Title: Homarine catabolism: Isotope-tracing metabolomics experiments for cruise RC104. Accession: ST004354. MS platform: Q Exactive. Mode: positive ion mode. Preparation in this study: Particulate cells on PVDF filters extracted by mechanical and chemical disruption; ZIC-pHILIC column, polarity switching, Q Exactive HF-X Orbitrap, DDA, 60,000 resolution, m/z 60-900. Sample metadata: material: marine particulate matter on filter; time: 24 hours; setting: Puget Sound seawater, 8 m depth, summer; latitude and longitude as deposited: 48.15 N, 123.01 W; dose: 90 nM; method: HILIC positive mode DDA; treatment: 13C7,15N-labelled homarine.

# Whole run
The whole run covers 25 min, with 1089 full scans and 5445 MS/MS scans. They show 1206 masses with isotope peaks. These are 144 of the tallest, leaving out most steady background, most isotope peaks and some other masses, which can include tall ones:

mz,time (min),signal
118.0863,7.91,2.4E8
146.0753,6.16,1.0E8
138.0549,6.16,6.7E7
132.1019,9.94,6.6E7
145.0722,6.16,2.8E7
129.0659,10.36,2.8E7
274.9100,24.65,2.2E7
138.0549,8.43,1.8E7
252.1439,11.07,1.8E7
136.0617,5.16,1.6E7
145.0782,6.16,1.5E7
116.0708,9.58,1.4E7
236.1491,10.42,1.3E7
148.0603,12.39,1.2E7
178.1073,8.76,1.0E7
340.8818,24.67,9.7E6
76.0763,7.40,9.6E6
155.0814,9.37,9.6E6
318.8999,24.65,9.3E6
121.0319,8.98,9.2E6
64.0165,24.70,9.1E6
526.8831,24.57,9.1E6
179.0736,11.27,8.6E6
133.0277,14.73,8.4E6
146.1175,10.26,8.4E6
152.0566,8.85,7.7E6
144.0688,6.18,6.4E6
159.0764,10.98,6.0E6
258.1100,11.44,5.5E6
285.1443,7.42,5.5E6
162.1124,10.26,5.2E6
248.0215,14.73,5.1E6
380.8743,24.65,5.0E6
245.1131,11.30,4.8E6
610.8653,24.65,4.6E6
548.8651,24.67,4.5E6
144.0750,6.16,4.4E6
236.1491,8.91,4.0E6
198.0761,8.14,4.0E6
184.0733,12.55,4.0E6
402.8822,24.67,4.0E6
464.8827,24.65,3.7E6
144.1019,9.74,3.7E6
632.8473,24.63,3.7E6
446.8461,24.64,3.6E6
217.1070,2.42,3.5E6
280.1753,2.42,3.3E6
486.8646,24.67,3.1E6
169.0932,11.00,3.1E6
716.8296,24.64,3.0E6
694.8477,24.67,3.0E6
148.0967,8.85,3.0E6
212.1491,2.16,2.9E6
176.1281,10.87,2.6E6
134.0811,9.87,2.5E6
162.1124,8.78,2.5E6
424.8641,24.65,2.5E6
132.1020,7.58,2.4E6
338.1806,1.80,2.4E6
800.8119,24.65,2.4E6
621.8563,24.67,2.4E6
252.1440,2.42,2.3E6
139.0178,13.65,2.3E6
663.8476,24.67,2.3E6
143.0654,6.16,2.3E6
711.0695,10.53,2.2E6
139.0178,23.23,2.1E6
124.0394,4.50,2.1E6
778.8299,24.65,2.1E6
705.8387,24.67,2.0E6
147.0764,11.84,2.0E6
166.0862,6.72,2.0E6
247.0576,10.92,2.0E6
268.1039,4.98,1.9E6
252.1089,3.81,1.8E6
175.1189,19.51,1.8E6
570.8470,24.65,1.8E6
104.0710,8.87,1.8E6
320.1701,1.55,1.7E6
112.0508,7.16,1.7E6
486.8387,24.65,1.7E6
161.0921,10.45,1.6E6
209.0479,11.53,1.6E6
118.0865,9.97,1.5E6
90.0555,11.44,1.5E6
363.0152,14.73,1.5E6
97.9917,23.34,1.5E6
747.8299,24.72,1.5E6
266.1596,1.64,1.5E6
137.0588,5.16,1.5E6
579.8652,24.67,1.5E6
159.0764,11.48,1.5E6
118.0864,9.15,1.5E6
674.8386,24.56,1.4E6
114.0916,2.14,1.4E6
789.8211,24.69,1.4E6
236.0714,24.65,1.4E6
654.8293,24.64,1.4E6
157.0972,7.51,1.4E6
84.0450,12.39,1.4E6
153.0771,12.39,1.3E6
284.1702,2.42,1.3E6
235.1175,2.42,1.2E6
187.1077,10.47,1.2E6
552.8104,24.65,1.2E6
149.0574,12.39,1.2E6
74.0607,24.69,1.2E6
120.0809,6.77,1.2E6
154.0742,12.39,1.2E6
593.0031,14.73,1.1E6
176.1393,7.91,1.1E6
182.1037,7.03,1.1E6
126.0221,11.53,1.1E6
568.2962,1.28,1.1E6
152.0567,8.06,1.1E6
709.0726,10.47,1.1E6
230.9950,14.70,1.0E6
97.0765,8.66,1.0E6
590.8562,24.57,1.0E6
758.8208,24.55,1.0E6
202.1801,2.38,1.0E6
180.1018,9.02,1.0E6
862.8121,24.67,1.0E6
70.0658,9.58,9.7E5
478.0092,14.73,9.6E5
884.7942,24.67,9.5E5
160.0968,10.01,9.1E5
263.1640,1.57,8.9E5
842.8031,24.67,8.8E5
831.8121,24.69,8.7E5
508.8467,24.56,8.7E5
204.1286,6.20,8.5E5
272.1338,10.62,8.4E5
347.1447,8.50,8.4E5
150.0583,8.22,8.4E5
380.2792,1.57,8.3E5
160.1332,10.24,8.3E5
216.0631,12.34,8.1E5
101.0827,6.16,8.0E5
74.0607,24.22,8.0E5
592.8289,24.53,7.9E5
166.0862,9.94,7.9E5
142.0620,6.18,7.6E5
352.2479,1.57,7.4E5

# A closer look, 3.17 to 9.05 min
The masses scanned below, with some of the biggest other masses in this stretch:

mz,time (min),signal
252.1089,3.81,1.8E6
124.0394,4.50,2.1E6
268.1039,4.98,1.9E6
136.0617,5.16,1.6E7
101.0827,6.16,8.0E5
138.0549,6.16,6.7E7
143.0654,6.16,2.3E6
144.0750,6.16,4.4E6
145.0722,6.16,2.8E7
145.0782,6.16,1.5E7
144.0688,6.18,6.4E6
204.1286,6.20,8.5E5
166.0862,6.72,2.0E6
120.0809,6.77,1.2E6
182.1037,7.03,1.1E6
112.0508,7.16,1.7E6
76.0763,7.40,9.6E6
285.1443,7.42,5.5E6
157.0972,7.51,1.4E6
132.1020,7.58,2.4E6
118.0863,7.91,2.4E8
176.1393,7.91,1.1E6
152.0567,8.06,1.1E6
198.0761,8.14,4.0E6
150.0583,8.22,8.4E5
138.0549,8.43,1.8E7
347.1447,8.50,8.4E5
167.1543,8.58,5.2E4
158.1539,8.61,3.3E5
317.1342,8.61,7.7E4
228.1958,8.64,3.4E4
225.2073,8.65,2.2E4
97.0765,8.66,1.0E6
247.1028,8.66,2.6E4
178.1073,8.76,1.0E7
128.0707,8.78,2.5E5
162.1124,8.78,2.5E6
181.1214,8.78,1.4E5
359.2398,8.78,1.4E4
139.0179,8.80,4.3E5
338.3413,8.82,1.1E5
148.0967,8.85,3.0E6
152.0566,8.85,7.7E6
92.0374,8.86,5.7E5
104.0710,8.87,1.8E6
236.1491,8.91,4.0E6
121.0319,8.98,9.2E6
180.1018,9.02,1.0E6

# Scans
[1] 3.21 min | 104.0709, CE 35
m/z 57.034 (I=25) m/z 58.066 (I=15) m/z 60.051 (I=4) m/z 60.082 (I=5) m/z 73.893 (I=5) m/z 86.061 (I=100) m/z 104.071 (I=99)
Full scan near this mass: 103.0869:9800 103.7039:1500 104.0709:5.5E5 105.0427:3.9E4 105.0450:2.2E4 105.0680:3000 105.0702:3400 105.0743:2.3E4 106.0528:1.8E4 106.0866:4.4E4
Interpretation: Likely 3-aminoisobutanoic acid, CC(CN)C(=O)O (C4H9NO2, [M+H]+). Estimated probability 0.80.
Peak assignments:
- m/z 104.071 C4H10NO2+ (precursor)
- m/z 86.061 C4H8NO+
- m/z 60.082 C3H10N+
- m/z 58.066 C3H8N+
- m/z 57.034 C3H5O+
Possible structures for C4H9NO2 [M+H]+ (probability):
- 3-aminoisobutanoic acid, CC(CN)C(=O)O, p=80%
- something else, p=20%

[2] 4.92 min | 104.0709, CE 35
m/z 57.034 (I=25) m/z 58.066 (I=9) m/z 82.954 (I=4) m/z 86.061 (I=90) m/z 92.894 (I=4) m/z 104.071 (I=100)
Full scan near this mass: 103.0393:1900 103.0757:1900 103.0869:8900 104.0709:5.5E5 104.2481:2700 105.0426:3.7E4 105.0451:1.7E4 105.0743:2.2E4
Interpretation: Likely 3-aminoisobutanoic acid, CC(CN)C(=O)O (C4H9NO2, [M+H]+). Estimated probability 0.80.
Peak assignments:
- m/z 104.071 C4H10NO2+ (precursor)
- m/z 86.061 C4H8NO+
- m/z 58.066 C3H8N+
- m/z 57.034 C3H5O+
Possible structures for C4H9NO2 [M+H]+ (probability):
- 3-aminoisobutanoic acid, CC(CN)C(=O)O, p=80%
- something else, p=20%

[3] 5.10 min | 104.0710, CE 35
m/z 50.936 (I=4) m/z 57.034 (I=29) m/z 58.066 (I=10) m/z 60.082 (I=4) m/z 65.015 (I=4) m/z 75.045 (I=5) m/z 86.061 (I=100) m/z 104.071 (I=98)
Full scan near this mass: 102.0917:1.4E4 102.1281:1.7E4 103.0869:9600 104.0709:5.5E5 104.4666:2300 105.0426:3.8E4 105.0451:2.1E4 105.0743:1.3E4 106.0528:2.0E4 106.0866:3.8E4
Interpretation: Likely 3-aminoisobutanoic acid, CC(CN)C(=O)O (C4H9NO2, [M+H]+). Estimated probability 0.80.
Peak assignments:
- m/z 104.071 C4H10NO2+ (precursor)
- m/z 86.061 C4H8NO+
- m/z 75.045 C3H7O2+
- m/z 58.066 C3H8N+
- m/z 57.034 C3H5O+
Possible structures for C4H9NO2 [M+H]+ (probability):
- 3-aminoisobutanoic acid, CC(CN)C(=O)O, p=80%
- something else, p=20%

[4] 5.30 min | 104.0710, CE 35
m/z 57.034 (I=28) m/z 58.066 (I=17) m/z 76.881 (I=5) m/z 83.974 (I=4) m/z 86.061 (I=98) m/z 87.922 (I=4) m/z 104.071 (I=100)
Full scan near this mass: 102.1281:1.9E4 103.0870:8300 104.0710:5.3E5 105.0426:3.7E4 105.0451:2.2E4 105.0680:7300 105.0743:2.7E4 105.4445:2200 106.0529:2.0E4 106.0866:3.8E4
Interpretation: Likely 3-aminoisobutanoic acid, CC(CN)C(=O)O (C4H9NO2, [M+H]+). Estimated probability 0.80.
Peak assignments:
- m/z 104.071 C4H10NO2+ (precursor)
- m/z 86.061 C4H8NO+
- m/z 58.066 C3H8N+
- m/z 57.034 C3H5O+
Possible structures for C4H9NO2 [M+H]+ (probability):
- 3-aminoisobutanoic acid, CC(CN)C(=O)O, p=80%
- something else, p=20%

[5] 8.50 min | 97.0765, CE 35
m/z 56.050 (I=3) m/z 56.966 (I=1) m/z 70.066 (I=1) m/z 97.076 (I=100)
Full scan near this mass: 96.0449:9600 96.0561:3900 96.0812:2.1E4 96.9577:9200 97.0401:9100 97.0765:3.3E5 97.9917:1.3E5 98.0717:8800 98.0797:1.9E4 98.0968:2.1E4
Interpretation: Best ion formula, uncertain: C5H9N2+. Estimated probability 0.59.
Peak assignments:
- m/z 97.076 C5H9N2+ (precursor)
- m/z 70.066 C4H8N+
- m/z 56.050 C3H6N+

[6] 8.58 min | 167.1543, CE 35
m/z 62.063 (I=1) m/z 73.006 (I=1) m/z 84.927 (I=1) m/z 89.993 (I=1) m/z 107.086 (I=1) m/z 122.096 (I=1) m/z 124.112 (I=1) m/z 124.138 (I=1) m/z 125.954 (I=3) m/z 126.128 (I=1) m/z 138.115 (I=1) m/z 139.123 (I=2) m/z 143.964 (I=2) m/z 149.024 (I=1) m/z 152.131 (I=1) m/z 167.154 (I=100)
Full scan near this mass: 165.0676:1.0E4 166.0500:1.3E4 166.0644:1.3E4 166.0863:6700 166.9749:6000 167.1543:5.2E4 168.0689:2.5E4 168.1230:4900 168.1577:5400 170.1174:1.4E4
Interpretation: Composition C10H19N2+; not identified further.

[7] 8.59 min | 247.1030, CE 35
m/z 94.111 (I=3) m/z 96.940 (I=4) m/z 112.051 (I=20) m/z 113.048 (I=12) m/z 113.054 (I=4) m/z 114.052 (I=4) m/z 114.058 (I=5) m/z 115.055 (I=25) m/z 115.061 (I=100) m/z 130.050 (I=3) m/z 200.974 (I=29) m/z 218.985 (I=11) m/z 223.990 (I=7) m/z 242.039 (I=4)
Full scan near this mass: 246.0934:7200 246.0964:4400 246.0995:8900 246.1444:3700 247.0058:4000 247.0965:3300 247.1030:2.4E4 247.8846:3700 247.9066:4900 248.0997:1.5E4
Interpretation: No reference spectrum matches. No confident formula. Precursor loses C5H8O4 to 115.061. Fragments with one fitting formula: 112.051 C4H6N3O+.

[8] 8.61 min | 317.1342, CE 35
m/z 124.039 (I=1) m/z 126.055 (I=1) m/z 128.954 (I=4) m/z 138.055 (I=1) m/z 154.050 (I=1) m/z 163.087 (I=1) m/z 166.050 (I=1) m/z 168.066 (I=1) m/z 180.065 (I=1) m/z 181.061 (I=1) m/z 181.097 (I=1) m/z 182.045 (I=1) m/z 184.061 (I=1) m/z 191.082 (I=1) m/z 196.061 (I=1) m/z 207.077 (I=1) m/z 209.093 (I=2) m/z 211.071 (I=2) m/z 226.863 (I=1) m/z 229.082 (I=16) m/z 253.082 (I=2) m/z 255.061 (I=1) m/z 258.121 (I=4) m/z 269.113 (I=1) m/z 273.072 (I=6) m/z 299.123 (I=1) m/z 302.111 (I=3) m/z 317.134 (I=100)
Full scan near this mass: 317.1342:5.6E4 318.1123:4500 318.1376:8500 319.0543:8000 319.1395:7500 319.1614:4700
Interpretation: Composition C13H21N2O7+; not identified further. Estimated probability 0.96. Likely class: Carboxylic acids and derivatives.
Peak assignments:
- m/z 317.134 C13H21N2O7+ (precursor)
- m/z 273.072 C10H13N2O7+
- m/z 269.113 C12H17N2O5+
- m/z 258.121 C11H18N2O5+•
- m/z 255.061 C10H11N2O6+
- m/z 253.082 C11H13N2O5+
- m/z 229.082 C9H13N2O5+
- m/z 211.071 C9H11N2O4+
- m/z 209.093 C10H13N2O3+
- m/z 207.077 C10H11N2O3+
- m/z 196.061 C9H10NO4+
- m/z 191.082 C10H11N2O2+
- m/z 184.061 C8H10NO4+
- m/z 182.045 C8H8NO4+
- m/z 181.097 C9H13N2O2+
- m/z 181.061 C8H9N2O3+
- m/z 168.066 C8H10NO3+
- m/z 166.050 C8H8NO3+
- m/z 163.087 C9H11N2O+
- m/z 154.050 C7H8NO3+
- m/z 138.055 C7H8NO2+
- m/z 126.055 C6H8NO2+
- m/z 124.039 C6H6NO2+

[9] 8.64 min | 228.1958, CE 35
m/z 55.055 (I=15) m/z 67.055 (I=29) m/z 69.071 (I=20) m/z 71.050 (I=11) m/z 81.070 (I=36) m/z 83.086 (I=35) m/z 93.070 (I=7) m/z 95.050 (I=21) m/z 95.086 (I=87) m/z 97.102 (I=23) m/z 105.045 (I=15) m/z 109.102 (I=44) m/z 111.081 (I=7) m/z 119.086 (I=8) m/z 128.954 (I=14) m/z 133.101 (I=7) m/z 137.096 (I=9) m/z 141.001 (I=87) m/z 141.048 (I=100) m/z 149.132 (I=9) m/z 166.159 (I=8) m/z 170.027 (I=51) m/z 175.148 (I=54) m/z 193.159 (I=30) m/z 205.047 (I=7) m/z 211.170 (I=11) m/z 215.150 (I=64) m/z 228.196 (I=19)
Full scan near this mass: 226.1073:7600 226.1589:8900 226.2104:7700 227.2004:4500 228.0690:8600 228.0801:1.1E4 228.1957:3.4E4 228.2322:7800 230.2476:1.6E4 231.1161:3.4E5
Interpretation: Composition C13H26NO2+; not identified further. Estimated probability 1.00.
Peak assignments:
- m/z 228.196 C13H26NO2+ (precursor)
- m/z 211.170 C13H23O2+
- m/z 193.159 C13H21O+
- m/z 175.148 C13H19+
- m/z 166.159 C11H20N+
- m/z 149.132 C11H17+
- m/z 133.101 C10H13+
- m/z 119.086 C9H11+
- m/z 111.081 C7H11O+
- m/z 109.102 C8H13+
- m/z 97.102 C7H13+
- m/z 95.086 C7H11+
- m/z 95.050 C6H7O+
- m/z 93.070 C7H9+
- m/z 83.086 C6H11+
- m/z 81.070 C6H9+
- m/z 71.050 C4H7O+
- m/z 69.071 C5H9+
- m/z 67.055 C5H7+
- m/z 55.055 C4H7+

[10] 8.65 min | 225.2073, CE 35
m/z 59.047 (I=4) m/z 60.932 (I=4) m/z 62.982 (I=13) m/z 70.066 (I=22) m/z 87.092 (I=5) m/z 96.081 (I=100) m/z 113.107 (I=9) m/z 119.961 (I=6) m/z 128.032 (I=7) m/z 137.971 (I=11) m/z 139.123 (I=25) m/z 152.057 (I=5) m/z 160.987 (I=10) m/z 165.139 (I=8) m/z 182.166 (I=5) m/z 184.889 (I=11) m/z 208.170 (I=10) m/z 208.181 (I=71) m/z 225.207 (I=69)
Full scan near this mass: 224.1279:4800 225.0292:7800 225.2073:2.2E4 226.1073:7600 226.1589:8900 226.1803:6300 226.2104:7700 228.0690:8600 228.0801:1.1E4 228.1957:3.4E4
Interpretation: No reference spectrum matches. No confident formula. Precursor loses NH3 to 208.181. Fragments with one fitting formula: 165.139 C10H17N2+, 139.123 C8H15N2+, 113.107 C6H13N2+, 96.081 C6H10N+, 87.092 C4H11N2+.

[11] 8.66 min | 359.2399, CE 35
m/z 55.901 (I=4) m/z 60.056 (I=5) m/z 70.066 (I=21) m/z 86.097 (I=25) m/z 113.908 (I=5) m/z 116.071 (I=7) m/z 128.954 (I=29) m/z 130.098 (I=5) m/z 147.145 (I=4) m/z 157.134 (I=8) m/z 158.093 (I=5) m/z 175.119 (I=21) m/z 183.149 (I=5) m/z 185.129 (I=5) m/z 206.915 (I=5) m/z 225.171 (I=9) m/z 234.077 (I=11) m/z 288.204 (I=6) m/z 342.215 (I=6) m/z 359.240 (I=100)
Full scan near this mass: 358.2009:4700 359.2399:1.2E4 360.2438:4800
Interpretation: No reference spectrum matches. No confident formula. Precursor loses NH3 to 342.215. Fragments with one fitting formula: 158.093 C6H12N3O2+, 157.134 C8H17N2O+, 130.098 C5H12N3O+, 116.071 C5H10NO2+, 86.097 C5H12N+, 70.066 C4H8N+.

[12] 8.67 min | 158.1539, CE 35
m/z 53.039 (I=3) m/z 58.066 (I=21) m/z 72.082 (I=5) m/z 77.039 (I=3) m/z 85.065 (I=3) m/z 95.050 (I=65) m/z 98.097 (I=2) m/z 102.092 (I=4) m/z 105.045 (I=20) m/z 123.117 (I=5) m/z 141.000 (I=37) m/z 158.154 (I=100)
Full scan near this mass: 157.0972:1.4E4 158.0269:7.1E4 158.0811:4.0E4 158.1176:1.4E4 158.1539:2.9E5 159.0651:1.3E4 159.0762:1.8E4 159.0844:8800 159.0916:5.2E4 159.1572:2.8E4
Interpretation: Best ion formula, uncertain: C9H20NO+. This spectrum alone may not be enough to confirm it.

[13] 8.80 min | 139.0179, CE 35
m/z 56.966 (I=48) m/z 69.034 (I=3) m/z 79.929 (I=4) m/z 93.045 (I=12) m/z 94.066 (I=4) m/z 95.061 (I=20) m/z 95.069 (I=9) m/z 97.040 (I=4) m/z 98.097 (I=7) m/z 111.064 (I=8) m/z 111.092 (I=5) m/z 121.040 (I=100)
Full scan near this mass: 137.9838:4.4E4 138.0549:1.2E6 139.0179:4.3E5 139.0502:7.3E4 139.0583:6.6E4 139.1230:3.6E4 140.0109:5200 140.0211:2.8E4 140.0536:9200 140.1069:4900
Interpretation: Likely calcium adduct ion: CaC4H7N2O+. This scan alone may not settle the call. Estimated probability 0.90.

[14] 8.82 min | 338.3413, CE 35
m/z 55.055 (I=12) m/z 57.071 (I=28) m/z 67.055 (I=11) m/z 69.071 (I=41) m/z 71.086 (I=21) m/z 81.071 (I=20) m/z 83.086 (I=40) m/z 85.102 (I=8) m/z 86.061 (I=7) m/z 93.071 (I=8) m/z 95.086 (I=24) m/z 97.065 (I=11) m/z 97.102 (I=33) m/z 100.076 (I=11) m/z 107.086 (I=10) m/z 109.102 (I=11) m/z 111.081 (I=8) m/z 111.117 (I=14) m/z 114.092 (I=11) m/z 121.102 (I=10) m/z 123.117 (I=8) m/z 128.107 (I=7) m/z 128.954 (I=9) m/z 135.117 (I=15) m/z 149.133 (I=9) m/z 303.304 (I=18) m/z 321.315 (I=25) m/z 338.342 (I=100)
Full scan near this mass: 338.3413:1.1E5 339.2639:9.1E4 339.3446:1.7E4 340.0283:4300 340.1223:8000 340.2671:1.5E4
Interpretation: C22H44NO+; most likely C22H43NO as [M+H]+. No structure assigned. Estimated probability 0.94. Likely class: Fatty Acyls.
Peak assignments:
- m/z 338.342 C22H44NO+ (precursor)
- m/z 321.315 C22H41O+
- m/z 149.133 C11H17+
- m/z 135.117 C10H15+
- m/z 128.107 C7H14NO+
- m/z 123.117 C9H15+
- m/z 121.102 C9H13+
- m/z 114.092 C6H12NO+
- m/z 111.117 C8H15+
- m/z 111.081 C7H11O+
- m/z 109.102 C8H13+
- m/z 107.086 C8H11+
- m/z 100.076 C5H10NO+
- m/z 97.102 C7H13+
- m/z 97.065 C6H9O+
- m/z 95.086 C7H11+
- m/z 93.071 C7H9+
- m/z 86.061 C4H8NO+
- m/z 85.102 C6H13+
- m/z 83.086 C6H11+
- m/z 81.071 C6H9+
- m/z 71.086 C5H11+
- m/z 69.071 C5H9+
- m/z 67.055 C5H7+
- m/z 57.071 C4H9+
- m/z 55.055 C4H7+

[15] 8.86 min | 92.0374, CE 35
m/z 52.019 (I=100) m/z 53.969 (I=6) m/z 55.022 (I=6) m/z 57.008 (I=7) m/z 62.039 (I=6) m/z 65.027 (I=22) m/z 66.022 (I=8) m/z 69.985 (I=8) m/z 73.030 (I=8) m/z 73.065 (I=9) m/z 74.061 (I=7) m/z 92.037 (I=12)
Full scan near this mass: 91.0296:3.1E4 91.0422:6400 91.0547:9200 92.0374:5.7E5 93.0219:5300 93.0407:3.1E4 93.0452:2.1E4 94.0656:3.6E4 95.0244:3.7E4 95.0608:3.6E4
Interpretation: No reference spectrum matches. No confident formula. Precursor loses HCN to 65.027.

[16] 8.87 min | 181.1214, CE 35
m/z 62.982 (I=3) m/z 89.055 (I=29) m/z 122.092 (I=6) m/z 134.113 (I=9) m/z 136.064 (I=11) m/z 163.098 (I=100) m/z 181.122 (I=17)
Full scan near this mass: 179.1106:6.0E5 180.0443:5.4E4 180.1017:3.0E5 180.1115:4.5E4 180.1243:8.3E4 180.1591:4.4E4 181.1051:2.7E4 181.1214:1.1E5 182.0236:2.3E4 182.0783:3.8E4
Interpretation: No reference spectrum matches. No confident formula. Precursor loses C2H7N to 136.064.

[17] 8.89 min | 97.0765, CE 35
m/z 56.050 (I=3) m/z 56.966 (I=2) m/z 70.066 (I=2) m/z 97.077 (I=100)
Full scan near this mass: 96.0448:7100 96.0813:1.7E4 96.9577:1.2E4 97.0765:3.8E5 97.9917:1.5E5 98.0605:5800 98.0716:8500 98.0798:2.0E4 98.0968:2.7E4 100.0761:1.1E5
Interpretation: Best ion formula, uncertain: C5H9N2+. Estimated probability 0.59.
Peak assignments:
- m/z 97.077 C5H9N2+ (precursor)
- m/z 70.066 C4H8N+
- m/z 56.050 C3H6N+

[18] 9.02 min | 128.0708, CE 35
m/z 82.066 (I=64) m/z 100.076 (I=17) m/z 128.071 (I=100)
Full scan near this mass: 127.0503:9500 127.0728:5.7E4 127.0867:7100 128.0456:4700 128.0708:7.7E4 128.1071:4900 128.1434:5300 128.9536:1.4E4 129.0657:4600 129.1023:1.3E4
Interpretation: Best ion formula, uncertain: C6H10NO2+. Estimated probability 0.85.
Peak assignments:
- m/z 128.071 C6H10NO2+ (precursor)
- m/z 100.076 C5H10NO+
- m/z 82.066 C5H8N+

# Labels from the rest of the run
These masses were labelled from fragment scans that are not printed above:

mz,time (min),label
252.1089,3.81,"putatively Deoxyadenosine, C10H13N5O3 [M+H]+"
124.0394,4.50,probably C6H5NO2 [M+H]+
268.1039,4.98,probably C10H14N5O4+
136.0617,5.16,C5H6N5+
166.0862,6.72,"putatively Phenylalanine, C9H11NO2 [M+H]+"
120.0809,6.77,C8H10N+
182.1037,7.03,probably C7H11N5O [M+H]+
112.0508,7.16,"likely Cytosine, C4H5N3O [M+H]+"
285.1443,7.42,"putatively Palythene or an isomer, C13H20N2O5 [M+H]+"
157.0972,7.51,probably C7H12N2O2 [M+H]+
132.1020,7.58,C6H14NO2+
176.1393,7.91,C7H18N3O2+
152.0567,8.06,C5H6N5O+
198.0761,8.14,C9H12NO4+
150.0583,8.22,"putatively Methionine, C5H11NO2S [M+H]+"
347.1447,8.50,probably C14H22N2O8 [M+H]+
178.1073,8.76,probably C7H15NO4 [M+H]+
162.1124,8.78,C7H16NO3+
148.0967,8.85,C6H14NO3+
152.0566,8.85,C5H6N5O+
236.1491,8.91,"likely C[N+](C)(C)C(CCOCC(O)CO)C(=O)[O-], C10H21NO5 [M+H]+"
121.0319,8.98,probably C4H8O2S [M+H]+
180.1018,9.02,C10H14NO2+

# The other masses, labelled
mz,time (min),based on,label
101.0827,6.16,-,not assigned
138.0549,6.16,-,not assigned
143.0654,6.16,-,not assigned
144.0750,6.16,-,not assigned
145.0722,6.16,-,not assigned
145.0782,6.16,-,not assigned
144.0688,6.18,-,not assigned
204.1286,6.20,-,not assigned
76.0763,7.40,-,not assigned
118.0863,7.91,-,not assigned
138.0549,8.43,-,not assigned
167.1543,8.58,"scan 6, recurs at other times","probably C10H19N2+ (perhaps background, or a peak's tail)"
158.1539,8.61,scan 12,tentatively C9H20NO+
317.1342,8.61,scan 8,C13H21N2O7+
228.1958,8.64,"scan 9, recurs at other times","C13H26NO2+ (perhaps background, or a peak's tail)"
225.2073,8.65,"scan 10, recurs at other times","not assigned (perhaps background, or a peak's tail)"
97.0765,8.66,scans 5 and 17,tentatively C5H9N2+
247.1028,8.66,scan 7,not assigned
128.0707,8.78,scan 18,tentatively C6H10NO2+
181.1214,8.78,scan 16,not assigned
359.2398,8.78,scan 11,not assigned
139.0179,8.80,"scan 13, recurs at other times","probably a calcium adduct ion (perhaps background, or a peak's tail)"
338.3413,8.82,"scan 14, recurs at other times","probably C22H43NO [M+H]+ (perhaps background, or a peak's tail)"
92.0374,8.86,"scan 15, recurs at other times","not assigned (perhaps background, or a peak's tail)"
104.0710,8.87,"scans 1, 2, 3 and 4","likely 3-aminoisobutanoic acid, C4H9NO2 [M+H]+"